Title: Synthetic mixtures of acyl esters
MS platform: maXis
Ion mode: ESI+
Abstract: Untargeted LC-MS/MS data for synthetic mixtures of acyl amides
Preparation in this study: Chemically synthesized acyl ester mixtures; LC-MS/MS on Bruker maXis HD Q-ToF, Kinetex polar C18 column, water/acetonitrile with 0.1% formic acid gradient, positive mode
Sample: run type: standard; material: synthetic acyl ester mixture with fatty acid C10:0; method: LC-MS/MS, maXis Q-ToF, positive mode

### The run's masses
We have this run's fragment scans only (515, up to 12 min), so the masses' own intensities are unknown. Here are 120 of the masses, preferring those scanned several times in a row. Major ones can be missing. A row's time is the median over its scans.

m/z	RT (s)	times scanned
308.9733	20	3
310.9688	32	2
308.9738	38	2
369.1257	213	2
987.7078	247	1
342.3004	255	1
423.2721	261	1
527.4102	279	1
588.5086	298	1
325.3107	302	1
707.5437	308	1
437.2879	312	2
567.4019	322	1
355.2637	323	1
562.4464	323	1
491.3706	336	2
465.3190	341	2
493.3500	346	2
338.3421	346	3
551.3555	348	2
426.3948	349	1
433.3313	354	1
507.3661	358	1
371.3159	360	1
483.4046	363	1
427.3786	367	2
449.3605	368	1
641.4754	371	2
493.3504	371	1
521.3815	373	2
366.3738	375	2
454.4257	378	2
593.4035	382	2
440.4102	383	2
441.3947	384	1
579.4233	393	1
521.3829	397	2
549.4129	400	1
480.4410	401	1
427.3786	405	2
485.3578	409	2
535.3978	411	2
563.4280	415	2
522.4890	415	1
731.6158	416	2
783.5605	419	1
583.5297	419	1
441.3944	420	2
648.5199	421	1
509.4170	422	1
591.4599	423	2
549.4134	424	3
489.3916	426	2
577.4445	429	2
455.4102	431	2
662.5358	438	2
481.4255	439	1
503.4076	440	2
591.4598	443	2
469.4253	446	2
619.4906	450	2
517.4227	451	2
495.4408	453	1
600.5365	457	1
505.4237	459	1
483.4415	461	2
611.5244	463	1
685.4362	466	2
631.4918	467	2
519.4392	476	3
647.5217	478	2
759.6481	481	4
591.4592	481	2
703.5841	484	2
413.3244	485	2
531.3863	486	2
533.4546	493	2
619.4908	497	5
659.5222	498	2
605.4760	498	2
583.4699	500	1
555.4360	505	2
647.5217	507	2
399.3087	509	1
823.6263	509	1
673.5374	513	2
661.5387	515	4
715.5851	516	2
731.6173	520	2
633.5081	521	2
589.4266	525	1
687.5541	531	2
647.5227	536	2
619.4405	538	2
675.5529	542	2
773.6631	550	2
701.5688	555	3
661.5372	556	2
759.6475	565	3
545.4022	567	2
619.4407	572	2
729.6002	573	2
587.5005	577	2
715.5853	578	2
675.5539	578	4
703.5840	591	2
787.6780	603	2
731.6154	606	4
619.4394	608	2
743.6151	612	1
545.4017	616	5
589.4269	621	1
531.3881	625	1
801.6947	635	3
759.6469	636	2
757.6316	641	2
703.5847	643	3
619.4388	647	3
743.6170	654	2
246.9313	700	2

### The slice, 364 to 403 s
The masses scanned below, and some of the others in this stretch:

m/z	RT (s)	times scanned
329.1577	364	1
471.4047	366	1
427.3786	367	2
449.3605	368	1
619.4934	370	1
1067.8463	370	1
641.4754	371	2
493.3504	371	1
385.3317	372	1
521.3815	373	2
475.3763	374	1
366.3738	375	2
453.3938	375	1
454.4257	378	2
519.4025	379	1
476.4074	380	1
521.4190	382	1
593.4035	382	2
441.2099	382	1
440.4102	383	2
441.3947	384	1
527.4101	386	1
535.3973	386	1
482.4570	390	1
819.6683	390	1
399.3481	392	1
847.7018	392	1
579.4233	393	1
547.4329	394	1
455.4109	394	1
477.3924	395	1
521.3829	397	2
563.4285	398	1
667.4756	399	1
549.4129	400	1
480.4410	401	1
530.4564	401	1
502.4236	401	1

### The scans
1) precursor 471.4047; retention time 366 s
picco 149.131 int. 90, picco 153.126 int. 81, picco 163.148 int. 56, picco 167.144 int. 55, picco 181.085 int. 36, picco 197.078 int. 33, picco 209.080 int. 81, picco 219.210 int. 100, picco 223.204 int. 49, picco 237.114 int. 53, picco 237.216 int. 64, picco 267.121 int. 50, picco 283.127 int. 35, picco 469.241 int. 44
Tentative composition C28H55O5+.

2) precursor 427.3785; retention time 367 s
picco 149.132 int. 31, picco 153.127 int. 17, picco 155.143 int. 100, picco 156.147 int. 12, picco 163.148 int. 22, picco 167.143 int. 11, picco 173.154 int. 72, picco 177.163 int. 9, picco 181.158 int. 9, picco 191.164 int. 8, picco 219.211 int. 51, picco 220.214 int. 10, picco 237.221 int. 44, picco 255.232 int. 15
C26H50O4, seen as [M+H]+. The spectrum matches 3-hydroxy palmitic acid-C10:0, CCCCCCCCCCCCCC(CC(=O)O)OC(=O)CCCCCCCCC (MSI level 2). Branching and double-bond position are not determined by this spectrum.
Annotated peaks:
255.232: C16H31O2+
237.221: C16H29O+
219.211: C16H27+
191.164: C10H23O3+
181.158: C12H21O+
177.163: C13H21+
173.154: C10H21O2+
167.143: C11H19O+
163.148: C12H19+
155.143: C10H19O+
153.127: C10H17O+
149.132: C11H17+

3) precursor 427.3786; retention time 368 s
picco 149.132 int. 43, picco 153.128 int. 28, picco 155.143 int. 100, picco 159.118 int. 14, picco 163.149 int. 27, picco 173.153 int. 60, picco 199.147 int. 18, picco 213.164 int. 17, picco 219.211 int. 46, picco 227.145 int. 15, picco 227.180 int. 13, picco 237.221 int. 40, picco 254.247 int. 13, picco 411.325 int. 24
Tentatively 3-hydroxy palmitic acid-C10:0, CCCCCCCCCCCCCC(CC(=O)O)OC(=O)CCCCCCCCC or a related isomer (C26H50O4, [M+H]+). (p = 0.60).
Candidates for C26H50O4 [M+H]+, with the chance of each:
3-hydroxy palmitic acid-C10:0, CCCCCCCCCCCCCC(CC(=O)O)OC(=O)CCCCCCCCC 0.31
other 0.69
Annotated peaks:
237.221: C16H29O+
227.180: C17H23+
219.211: C16H27+
213.164: C16H21+
199.147: C15H19+
173.153: C10H21O2+
163.149: C12H19+
155.143: C10H19O+
153.128: C10H17O+
149.132: C11H17+

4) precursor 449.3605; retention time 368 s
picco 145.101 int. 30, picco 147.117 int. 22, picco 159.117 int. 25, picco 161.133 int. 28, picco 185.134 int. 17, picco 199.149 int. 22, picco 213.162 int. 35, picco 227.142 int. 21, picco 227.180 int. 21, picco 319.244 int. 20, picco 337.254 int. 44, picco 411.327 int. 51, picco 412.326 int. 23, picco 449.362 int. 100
Comes out with scan 2, and together they fit one molecule, C26H50O4, as [M+H]+ there and [M+Na]+ here. The ion is then C26H50NaO4+.

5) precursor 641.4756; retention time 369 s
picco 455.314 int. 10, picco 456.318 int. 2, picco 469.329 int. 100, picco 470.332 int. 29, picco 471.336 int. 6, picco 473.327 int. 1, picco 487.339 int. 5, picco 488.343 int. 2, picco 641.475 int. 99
Tentative composition C38H66NaO6+. (p = 0.76).
Annotated peaks:
641.475: C38H66NaO6+ (precursor)
487.339: C28H48NaO5+
469.329: C28H46NaO4+
455.314: C27H44NaO4+

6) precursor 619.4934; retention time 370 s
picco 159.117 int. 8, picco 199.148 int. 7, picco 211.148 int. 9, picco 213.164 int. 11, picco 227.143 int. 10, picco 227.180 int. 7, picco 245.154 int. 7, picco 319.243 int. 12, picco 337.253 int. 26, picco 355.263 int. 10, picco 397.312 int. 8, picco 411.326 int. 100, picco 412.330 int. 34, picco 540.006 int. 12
Tentative composition C38H67O6+. Some main peaks are unassigned, so the spectrum may be mixed.

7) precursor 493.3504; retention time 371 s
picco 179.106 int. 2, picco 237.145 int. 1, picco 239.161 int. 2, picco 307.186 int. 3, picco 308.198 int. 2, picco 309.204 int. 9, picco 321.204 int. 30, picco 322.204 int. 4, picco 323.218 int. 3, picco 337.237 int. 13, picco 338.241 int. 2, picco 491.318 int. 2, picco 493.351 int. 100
Tentative composition C27H50NaO6+. (p = 0.67).
Annotated peaks:
493.351: C27H50NaO6+ (precursor)
337.237: C20H33O4+
321.204: C17H30NaO4+
309.204: C16H30NaO4+
239.161: C12H24NaO3+
237.145: C12H22NaO3+
179.106: C11H15O2+

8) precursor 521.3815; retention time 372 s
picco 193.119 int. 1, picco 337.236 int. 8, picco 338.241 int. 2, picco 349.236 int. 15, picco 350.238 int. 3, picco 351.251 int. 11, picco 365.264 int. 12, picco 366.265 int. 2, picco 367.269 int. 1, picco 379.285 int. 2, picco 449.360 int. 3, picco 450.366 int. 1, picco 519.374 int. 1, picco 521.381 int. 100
Tentative composition C29H54NaO6+. (p = 0.74).
Annotated peaks:
449.360: C26H50NaO4+
379.285: C23H39O4+
351.251: C19H36NaO4+
349.236: C19H34NaO4+
337.236: C18H34NaO4+
193.119: C10H18NaO2+

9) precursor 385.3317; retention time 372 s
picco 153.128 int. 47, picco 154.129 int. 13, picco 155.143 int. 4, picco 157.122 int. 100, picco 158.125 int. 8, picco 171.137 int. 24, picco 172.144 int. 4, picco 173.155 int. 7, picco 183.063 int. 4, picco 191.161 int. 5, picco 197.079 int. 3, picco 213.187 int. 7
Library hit: CCCCCCCCCCC(CC(=O)O)OC(=O)CCCCCCCCC; C23H44O4; [M+H]+. Chain, branch and double-bond positions are not determined.
Annotated peaks:
171.137: C10H19O2+
157.122: C9H17O2+
155.143: C10H19O+
153.128: C10H17O+

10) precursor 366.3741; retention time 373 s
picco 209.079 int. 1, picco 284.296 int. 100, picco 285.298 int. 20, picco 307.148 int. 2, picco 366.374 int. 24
Composition C24H48NO+; not identified further.

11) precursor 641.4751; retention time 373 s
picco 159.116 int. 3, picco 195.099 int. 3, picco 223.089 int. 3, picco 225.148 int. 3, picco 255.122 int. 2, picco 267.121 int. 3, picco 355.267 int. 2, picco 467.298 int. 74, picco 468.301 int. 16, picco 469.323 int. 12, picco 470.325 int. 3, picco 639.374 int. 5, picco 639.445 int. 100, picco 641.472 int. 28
Tentative composition C38H66NaO6+. This scan alone may not settle the call. Some main peaks are unassigned, so the spectrum may be mixed.

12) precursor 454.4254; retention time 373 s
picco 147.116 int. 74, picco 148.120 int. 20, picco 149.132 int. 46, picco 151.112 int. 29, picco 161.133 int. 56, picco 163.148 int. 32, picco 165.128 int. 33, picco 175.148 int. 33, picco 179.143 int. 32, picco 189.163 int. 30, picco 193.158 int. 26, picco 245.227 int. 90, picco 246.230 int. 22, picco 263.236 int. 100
Tentative composition C28H56NO3+. This scan alone may not settle the call. (p = 0.90).
Annotated peaks:
245.227: C18H29+
193.158: C13H21O+
189.163: C14H21+
179.143: C12H19O+
175.148: C13H19+
165.128: C11H17O+
163.148: C12H19+
161.133: C12H17+
151.112: C10H15O+
149.132: C11H17+
147.116: C11H15+

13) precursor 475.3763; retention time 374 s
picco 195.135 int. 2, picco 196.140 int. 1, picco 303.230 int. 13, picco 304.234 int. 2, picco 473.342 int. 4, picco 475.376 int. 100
Tentative composition C28H52NaO4+. (p = 0.84).
Annotated peaks:
475.376: C28H52NaO4+ (precursor)
303.230: C18H32NaO2+
195.135: C10H20NaO2+

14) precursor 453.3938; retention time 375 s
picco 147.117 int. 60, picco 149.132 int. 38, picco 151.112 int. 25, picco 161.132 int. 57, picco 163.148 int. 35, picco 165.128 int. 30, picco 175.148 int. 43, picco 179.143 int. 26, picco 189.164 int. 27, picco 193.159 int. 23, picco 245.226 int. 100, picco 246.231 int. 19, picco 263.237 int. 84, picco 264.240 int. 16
Likely formula C28H52O4 ([M+H]+, ion C28H53O4+). (p = 0.99).
Annotated peaks:
263.237: C18H31O+
245.226: C18H29+
193.159: C13H21O+
189.164: C14H21+
179.143: C12H19O+
175.148: C13H19+
165.128: C11H17O+
163.148: C12H19+
161.132: C12H17+
151.112: C10H15O+
149.132: C11H17+
147.117: C11H15+

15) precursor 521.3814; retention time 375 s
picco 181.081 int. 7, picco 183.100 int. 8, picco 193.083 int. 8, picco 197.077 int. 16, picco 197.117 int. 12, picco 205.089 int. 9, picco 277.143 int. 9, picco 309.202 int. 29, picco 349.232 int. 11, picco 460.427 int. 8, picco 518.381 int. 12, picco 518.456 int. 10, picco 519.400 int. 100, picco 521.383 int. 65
Tentative composition C29H54NaO6+. This scan alone may not settle the call.

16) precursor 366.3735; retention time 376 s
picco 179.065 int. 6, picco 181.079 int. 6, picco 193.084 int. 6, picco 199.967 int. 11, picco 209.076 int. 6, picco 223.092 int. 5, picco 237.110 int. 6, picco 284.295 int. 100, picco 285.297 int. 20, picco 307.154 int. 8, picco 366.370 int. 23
Tentatively N-cyclohexyloctadecanamide, CCCCCCCCCCCCCCCCCC(=O)NC1CCCCC1 or a related isomer (C24H47NO, [M+H]+). This scan alone may not settle the call. (p = 0.68).
Annotated peaks:
366.370: C24H48NO+ (precursor)
284.295: C18H38NO+

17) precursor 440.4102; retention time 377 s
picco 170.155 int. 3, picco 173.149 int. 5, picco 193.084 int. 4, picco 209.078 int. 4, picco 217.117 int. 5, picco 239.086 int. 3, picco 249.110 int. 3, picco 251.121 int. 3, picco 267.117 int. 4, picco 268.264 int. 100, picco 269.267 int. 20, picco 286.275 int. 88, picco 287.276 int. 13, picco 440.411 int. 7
Composition C27H54NO3+; not identified further. This scan alone may not settle the call.

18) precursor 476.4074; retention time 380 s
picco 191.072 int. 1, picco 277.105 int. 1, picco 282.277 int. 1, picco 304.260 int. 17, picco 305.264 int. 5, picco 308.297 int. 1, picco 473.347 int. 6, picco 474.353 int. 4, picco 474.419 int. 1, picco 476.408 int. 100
Composition C28H55NNaO3+; not identified further. This ion alone may not settle the call. (p = 0.93).
Annotated peaks:
476.408: C28H55NNaO3+ (precursor)
304.260: C18H35NNaO+

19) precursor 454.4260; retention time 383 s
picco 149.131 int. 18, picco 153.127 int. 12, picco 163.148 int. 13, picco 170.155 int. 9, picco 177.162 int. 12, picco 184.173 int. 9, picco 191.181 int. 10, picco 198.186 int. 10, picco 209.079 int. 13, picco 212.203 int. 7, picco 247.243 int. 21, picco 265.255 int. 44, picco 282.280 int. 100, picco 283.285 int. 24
Likely formula C28H55NO3 ([M+H]+, ion C28H56NO3+).

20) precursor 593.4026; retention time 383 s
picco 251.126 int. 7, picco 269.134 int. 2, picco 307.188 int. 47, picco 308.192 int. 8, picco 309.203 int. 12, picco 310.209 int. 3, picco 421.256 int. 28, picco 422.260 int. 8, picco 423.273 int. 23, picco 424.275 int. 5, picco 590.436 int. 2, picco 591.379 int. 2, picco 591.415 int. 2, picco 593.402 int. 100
Likely formula C32H58O8 ([M+Na]+, ion C32H58NaO8+). This scan alone may not settle the call. (p = 0.78).
Annotated peaks:
593.402: C32H58NaO8+ (precursor)
421.256: C22H38NaO6+
309.203: C16H30NaO4+
307.188: C16H28NaO4+

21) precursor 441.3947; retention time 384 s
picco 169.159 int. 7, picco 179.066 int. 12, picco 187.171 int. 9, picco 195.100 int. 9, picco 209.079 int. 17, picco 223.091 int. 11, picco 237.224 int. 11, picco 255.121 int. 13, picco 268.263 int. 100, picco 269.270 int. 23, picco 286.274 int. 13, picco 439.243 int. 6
Tentative composition C27H53O4+. This scan alone may not settle the call.

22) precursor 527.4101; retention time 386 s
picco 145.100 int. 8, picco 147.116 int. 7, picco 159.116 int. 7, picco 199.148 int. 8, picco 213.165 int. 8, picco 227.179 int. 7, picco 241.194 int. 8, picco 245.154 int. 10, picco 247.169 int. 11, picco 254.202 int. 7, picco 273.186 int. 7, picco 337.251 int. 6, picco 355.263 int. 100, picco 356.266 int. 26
Tentatively CCCCCCCCCC(=O)OC1CCC2(C)C(C1)CC(O)C1C2CC(O)C2(C)C(C(C)CCC(=O)O)CCC12 or a related isomer (C34H58O6, [M+H-2H2O]+). (p = 0.50).
Candidates, with the chance of each:
CCCCCCCCCC(=O)OC1CCC2(C)C(C1)CC(O)C1C2CC(O)C2(C)C(C(C)CCC(=O)O)CCC12 as [M+H-2H2O]+ 0.28
CC(C)=CCCC(C)=CCOC(=O)CCC(C)C1CCC2C3C(O)CC4CC(O)CCC4(C)C3CC(O)C12C as [M+H-H2O]+ 0.04
CCCCCC=CC=CCOC(=O)CCC(C)C1CCC2C3C(O)CC4CC(O)CCC4(C)C3CC(O)C12C as [M+H-H2O]+ (in silico) 0.03
other 0.65
Annotated peaks:
355.263: C24H35O2+
273.186: C18H25O2+
247.169: C16H23O2+
245.154: C16H21O2+
227.179: C17H23+
199.148: C15H19+
159.116: C12H15+
147.116: C11H15+
145.100: C11H13+

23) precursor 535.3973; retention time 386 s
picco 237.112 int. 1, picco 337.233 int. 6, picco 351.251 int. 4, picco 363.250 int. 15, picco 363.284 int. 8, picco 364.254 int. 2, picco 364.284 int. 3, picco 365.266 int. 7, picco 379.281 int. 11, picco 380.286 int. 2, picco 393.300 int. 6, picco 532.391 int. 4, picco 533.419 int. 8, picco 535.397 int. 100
Tentative composition C30H56NaO6+. (p = 0.65).
Annotated peaks:
535.397: C30H56NaO6+ (precursor)
393.300: C24H41O4+
379.281: C21H40NaO4+
365.266: C20H38NaO4+
363.250: C20H36NaO4+
237.112: C13H17O4+

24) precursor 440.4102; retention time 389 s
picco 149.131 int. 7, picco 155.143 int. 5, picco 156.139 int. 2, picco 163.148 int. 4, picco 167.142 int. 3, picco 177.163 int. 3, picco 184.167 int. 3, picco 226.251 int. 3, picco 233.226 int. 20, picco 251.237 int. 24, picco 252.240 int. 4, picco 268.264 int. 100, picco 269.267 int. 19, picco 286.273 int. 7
Likely formula C27H53NO3 ([M+H]+, ion C27H54NO3+). (p = 0.88).
Annotated peaks:
268.264: C17H34NO+
251.237: C17H31O+
233.226: C17H29+
163.148: C12H19+
155.143: C10H19O+

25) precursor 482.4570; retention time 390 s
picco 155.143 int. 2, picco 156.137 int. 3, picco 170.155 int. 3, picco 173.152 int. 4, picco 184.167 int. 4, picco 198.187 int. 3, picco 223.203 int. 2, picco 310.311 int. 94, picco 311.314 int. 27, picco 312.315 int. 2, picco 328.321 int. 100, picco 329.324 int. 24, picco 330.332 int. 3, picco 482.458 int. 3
Likely formula C30H59NO3 ([M+H]+, ion C30H60NO3+). This scan alone may not settle the call. (p = 0.89).
Candidates for C30H59NO3 [M+H]+, with the chance of each:
CCCCCCCCCCCCCCCC(=O)OCCNC(=O)CCCCCCCCCCC (in silico) 0.13
other 0.87
Annotated peaks:
482.458: C30H60NO3+ (precursor)
328.321: C20H42NO2+
310.311: C20H40NO+

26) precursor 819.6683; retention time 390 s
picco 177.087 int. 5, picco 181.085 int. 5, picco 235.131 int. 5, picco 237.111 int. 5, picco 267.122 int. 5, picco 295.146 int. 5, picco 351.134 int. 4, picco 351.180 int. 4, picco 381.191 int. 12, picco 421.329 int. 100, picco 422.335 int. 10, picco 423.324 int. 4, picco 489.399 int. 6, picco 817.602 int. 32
Tentative composition C48H92NaO8+. This scan alone may not settle the call. (p = 0.72).
Annotated peaks:
267.122: C14H19O5+
235.131: C12H20NaO3+
181.085: C10H13O3+

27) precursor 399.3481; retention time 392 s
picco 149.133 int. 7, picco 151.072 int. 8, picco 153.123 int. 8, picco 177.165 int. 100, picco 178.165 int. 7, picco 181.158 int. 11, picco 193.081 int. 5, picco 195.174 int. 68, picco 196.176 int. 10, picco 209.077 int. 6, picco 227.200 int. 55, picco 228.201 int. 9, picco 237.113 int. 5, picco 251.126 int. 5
C24H46O4, [M+H]+, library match (level 2). SMILES CCCCCCCCCCCC(CC(=O)O)OC(=O)CCCCCCCCC The spectrum does not place double bonds or branches.
Annotated peaks:
227.200: C14H27O2+
195.174: C13H23O+
181.158: C12H21O+
177.165: C13H21+
149.133: C11H17+

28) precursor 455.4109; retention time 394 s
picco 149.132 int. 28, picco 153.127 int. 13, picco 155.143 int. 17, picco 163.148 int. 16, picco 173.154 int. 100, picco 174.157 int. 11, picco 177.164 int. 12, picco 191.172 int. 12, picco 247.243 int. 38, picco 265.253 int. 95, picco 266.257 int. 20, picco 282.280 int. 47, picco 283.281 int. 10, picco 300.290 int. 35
Likely formula C28H54O4 ([M+H]+, ion C28H55O4+). (p = 0.89).
Annotated peaks:
265.253: C18H33O+
247.243: C18H31+
177.164: C13H21+
173.154: C10H21O2+
163.148: C12H19+
155.143: C10H19O+
153.127: C10H17O+
149.132: C11H17+

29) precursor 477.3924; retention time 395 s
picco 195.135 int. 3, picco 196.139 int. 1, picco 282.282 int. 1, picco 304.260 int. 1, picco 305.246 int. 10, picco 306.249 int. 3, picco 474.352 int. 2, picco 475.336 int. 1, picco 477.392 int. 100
Elutes with scan 28, and the two masses fit one molecule, C28H54O4, as [M+H]+ there and [M+Na]+ here. That would make the ion C28H54NaO4+.

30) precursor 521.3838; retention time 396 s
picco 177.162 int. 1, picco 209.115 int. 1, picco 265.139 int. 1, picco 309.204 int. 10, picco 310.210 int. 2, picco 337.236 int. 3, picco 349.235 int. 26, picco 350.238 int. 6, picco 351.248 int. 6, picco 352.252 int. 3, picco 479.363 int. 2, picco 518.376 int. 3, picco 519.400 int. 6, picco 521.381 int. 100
Tentative composition C29H54NaO6+. This scan alone may not settle the call. (p = 0.77).
Annotated peaks:
521.381: C29H54NaO6+ (precursor)
349.235: C19H34NaO4+
309.204: C16H30NaO4+
209.115: C10H18NaO3+

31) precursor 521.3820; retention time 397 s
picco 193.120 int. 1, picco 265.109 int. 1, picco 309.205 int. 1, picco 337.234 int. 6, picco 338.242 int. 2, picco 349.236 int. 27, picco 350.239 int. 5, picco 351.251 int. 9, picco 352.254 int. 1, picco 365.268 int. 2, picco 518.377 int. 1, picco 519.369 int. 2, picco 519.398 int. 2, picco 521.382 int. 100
Likely formula C29H54O6 ([M+Na]+, ion C29H54NaO6+). This scan alone may not settle the call. (p = 0.75).
Annotated peaks:
521.382: C29H54NaO6+ (precursor)
365.268: C22H37O4+
351.251: C19H36NaO4+
349.236: C19H34NaO4+
337.234: C18H34NaO4+
309.205: C18H29O4+

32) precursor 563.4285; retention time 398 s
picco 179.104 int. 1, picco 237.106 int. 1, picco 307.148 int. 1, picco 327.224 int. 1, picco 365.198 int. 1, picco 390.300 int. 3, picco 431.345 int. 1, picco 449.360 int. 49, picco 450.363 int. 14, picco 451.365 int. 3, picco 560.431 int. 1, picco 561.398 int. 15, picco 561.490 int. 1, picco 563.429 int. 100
Likely formula C32H60O6 ([M+Na]+, ion C32H60NaO6+). This scan alone may not settle the call. (p = 0.72).
Annotated peaks:
563.429: C32H60NaO6+ (precursor)
449.360: C26H50NaO4+

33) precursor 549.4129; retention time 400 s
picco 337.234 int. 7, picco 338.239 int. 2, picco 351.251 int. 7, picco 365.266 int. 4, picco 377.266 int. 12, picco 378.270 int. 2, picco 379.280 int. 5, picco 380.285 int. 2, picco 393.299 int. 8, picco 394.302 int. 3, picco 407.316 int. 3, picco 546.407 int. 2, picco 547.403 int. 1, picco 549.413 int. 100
Tentative composition C31H58NaO6+.
Annotated peaks:
549.413: C31H58NaO6+ (precursor)
407.316: C25H43O4+
393.299: C24H41O4+
377.266: C21H38NaO4+
365.266: C20H38NaO4+
351.251: C19H36NaO4+
337.234: C18H34NaO4+

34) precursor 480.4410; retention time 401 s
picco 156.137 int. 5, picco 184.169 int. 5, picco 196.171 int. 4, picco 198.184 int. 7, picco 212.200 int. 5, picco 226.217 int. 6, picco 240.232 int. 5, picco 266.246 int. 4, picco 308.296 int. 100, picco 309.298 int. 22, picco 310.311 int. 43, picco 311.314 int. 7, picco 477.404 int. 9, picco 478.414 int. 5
Tentative composition C30H58NO3+.

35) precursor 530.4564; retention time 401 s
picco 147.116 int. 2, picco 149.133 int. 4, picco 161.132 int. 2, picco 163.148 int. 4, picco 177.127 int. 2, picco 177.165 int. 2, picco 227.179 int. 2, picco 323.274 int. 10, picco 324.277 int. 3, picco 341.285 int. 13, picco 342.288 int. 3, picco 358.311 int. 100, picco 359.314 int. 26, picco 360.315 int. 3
Tentative composition C34H60NO3+. This scan alone may not settle the call. (p = 0.55).
Annotated peaks:
358.311: C24H40NO+
341.285: C24H37O+
149.133: C11H17+

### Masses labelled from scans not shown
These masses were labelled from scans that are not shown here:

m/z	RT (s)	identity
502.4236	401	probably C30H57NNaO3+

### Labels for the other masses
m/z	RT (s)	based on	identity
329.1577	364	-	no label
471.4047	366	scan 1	tentatively C28H55O5+
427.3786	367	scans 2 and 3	putatively 3-hydroxy palmitic acid-C10:0 or an isomer, C26H50O4 [M+H]+
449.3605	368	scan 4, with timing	probably [M+Na]+ of the molecule that gives 427.3786 (putatively 3-hydroxy palmitic acid-C10:0 or an isomer)
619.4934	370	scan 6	tentatively C38H67O6+ (the spectrum may be mixed)
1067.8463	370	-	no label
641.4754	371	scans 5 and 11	tentatively C38H66NaO6+
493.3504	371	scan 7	tentatively C27H50NaO6+
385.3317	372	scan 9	putatively CCCCCCCCCCC(CC(=O)O)OC(=O)CCCCCCCCC or an isomer, C23H44O4 [M+H]+
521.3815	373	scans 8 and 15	tentatively C29H54NaO6+
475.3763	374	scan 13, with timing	probably [M+Na]+ of the molecule that gives 453.3938 (C28H52O4)
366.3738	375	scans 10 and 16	tentatively N-cyclohexyloctadecanamide or an isomer, C24H47NO [M+H]+, usually a lab contaminant
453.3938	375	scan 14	probably C28H52O4 [M+H]+
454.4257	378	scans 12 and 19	probably C28H55NO3 [M+H]+
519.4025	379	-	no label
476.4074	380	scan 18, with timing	probably [M+Na]+ of the molecule that gives 454.4257 (C28H55NO3)
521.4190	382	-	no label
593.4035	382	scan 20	probably C32H58O8 [M+Na]+
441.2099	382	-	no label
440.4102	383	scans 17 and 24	probably C27H53NO3 [M+H]+
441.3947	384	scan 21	tentatively C27H53O4+
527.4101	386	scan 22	tentatively CCCCCCCCCC(=O)OC1CCC2(C)C(C1)CC(O)C1C2CC(O)C2(C)C(C(C)CCC(=O)O)CCC12 or an isomer, C34H58O6 [M+H-2H2O]+
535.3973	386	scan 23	tentatively C30H56NaO6+
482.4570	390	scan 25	probably C30H59NO3 [M+H]+
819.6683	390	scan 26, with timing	probably [2M+Na]+ of the molecule that gives 399.3481 (putatively CCCCCCCCCCCC(CC(=O)O)OC(=O)CCCCCCCCC or an isomer)
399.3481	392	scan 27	putatively CCCCCCCCCCCC(CC(=O)O)OC(=O)CCCCCCCCC or an isomer, C24H46O4 [M+H]+
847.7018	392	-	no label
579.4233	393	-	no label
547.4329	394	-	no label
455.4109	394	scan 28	probably C28H54O4 [M+H]+
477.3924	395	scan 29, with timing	probably [M+Na]+ of the molecule that gives 455.4109 (C28H54O4)
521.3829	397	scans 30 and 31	probably C29H54O6 [M+Na]+
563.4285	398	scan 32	probably C32H60O6 [M+Na]+
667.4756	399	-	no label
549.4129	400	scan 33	tentatively C31H58NaO6+
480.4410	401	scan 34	tentatively C30H58NO3+
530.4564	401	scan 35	tentatively C34H60NO3+

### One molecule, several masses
- At 367 s, 2 masses probably come from one molecule, putatively 3-hydroxy palmitic acid-C10:0 or an isomer (C26H50O4): 427.3786 [M+H]+ and 449.3605 [M+Na]+.
- At 375 s, 2 masses probably come from one molecule, C28H52O4: 453.3938 [M+H]+ and 475.3763 [M+Na]+.
- At 378 s, 2 masses probably come from one molecule, C28H55NO3: 454.4257 [M+H]+ and 476.4074 [M+Na]+.
- At 392 s, 2 masses probably come from one molecule, putatively CCCCCCCCCCCC(CC(=O)O)OC(=O)CCCCCCCCC or an isomer (C24H46O4): 399.3481 [M+H]+ and 819.6683 [2M+Na]+.
- At 394 s, 2 masses probably come from one molecule, C28H54O4: 455.4109 [M+H]+ and 477.3924 [M+Na]+.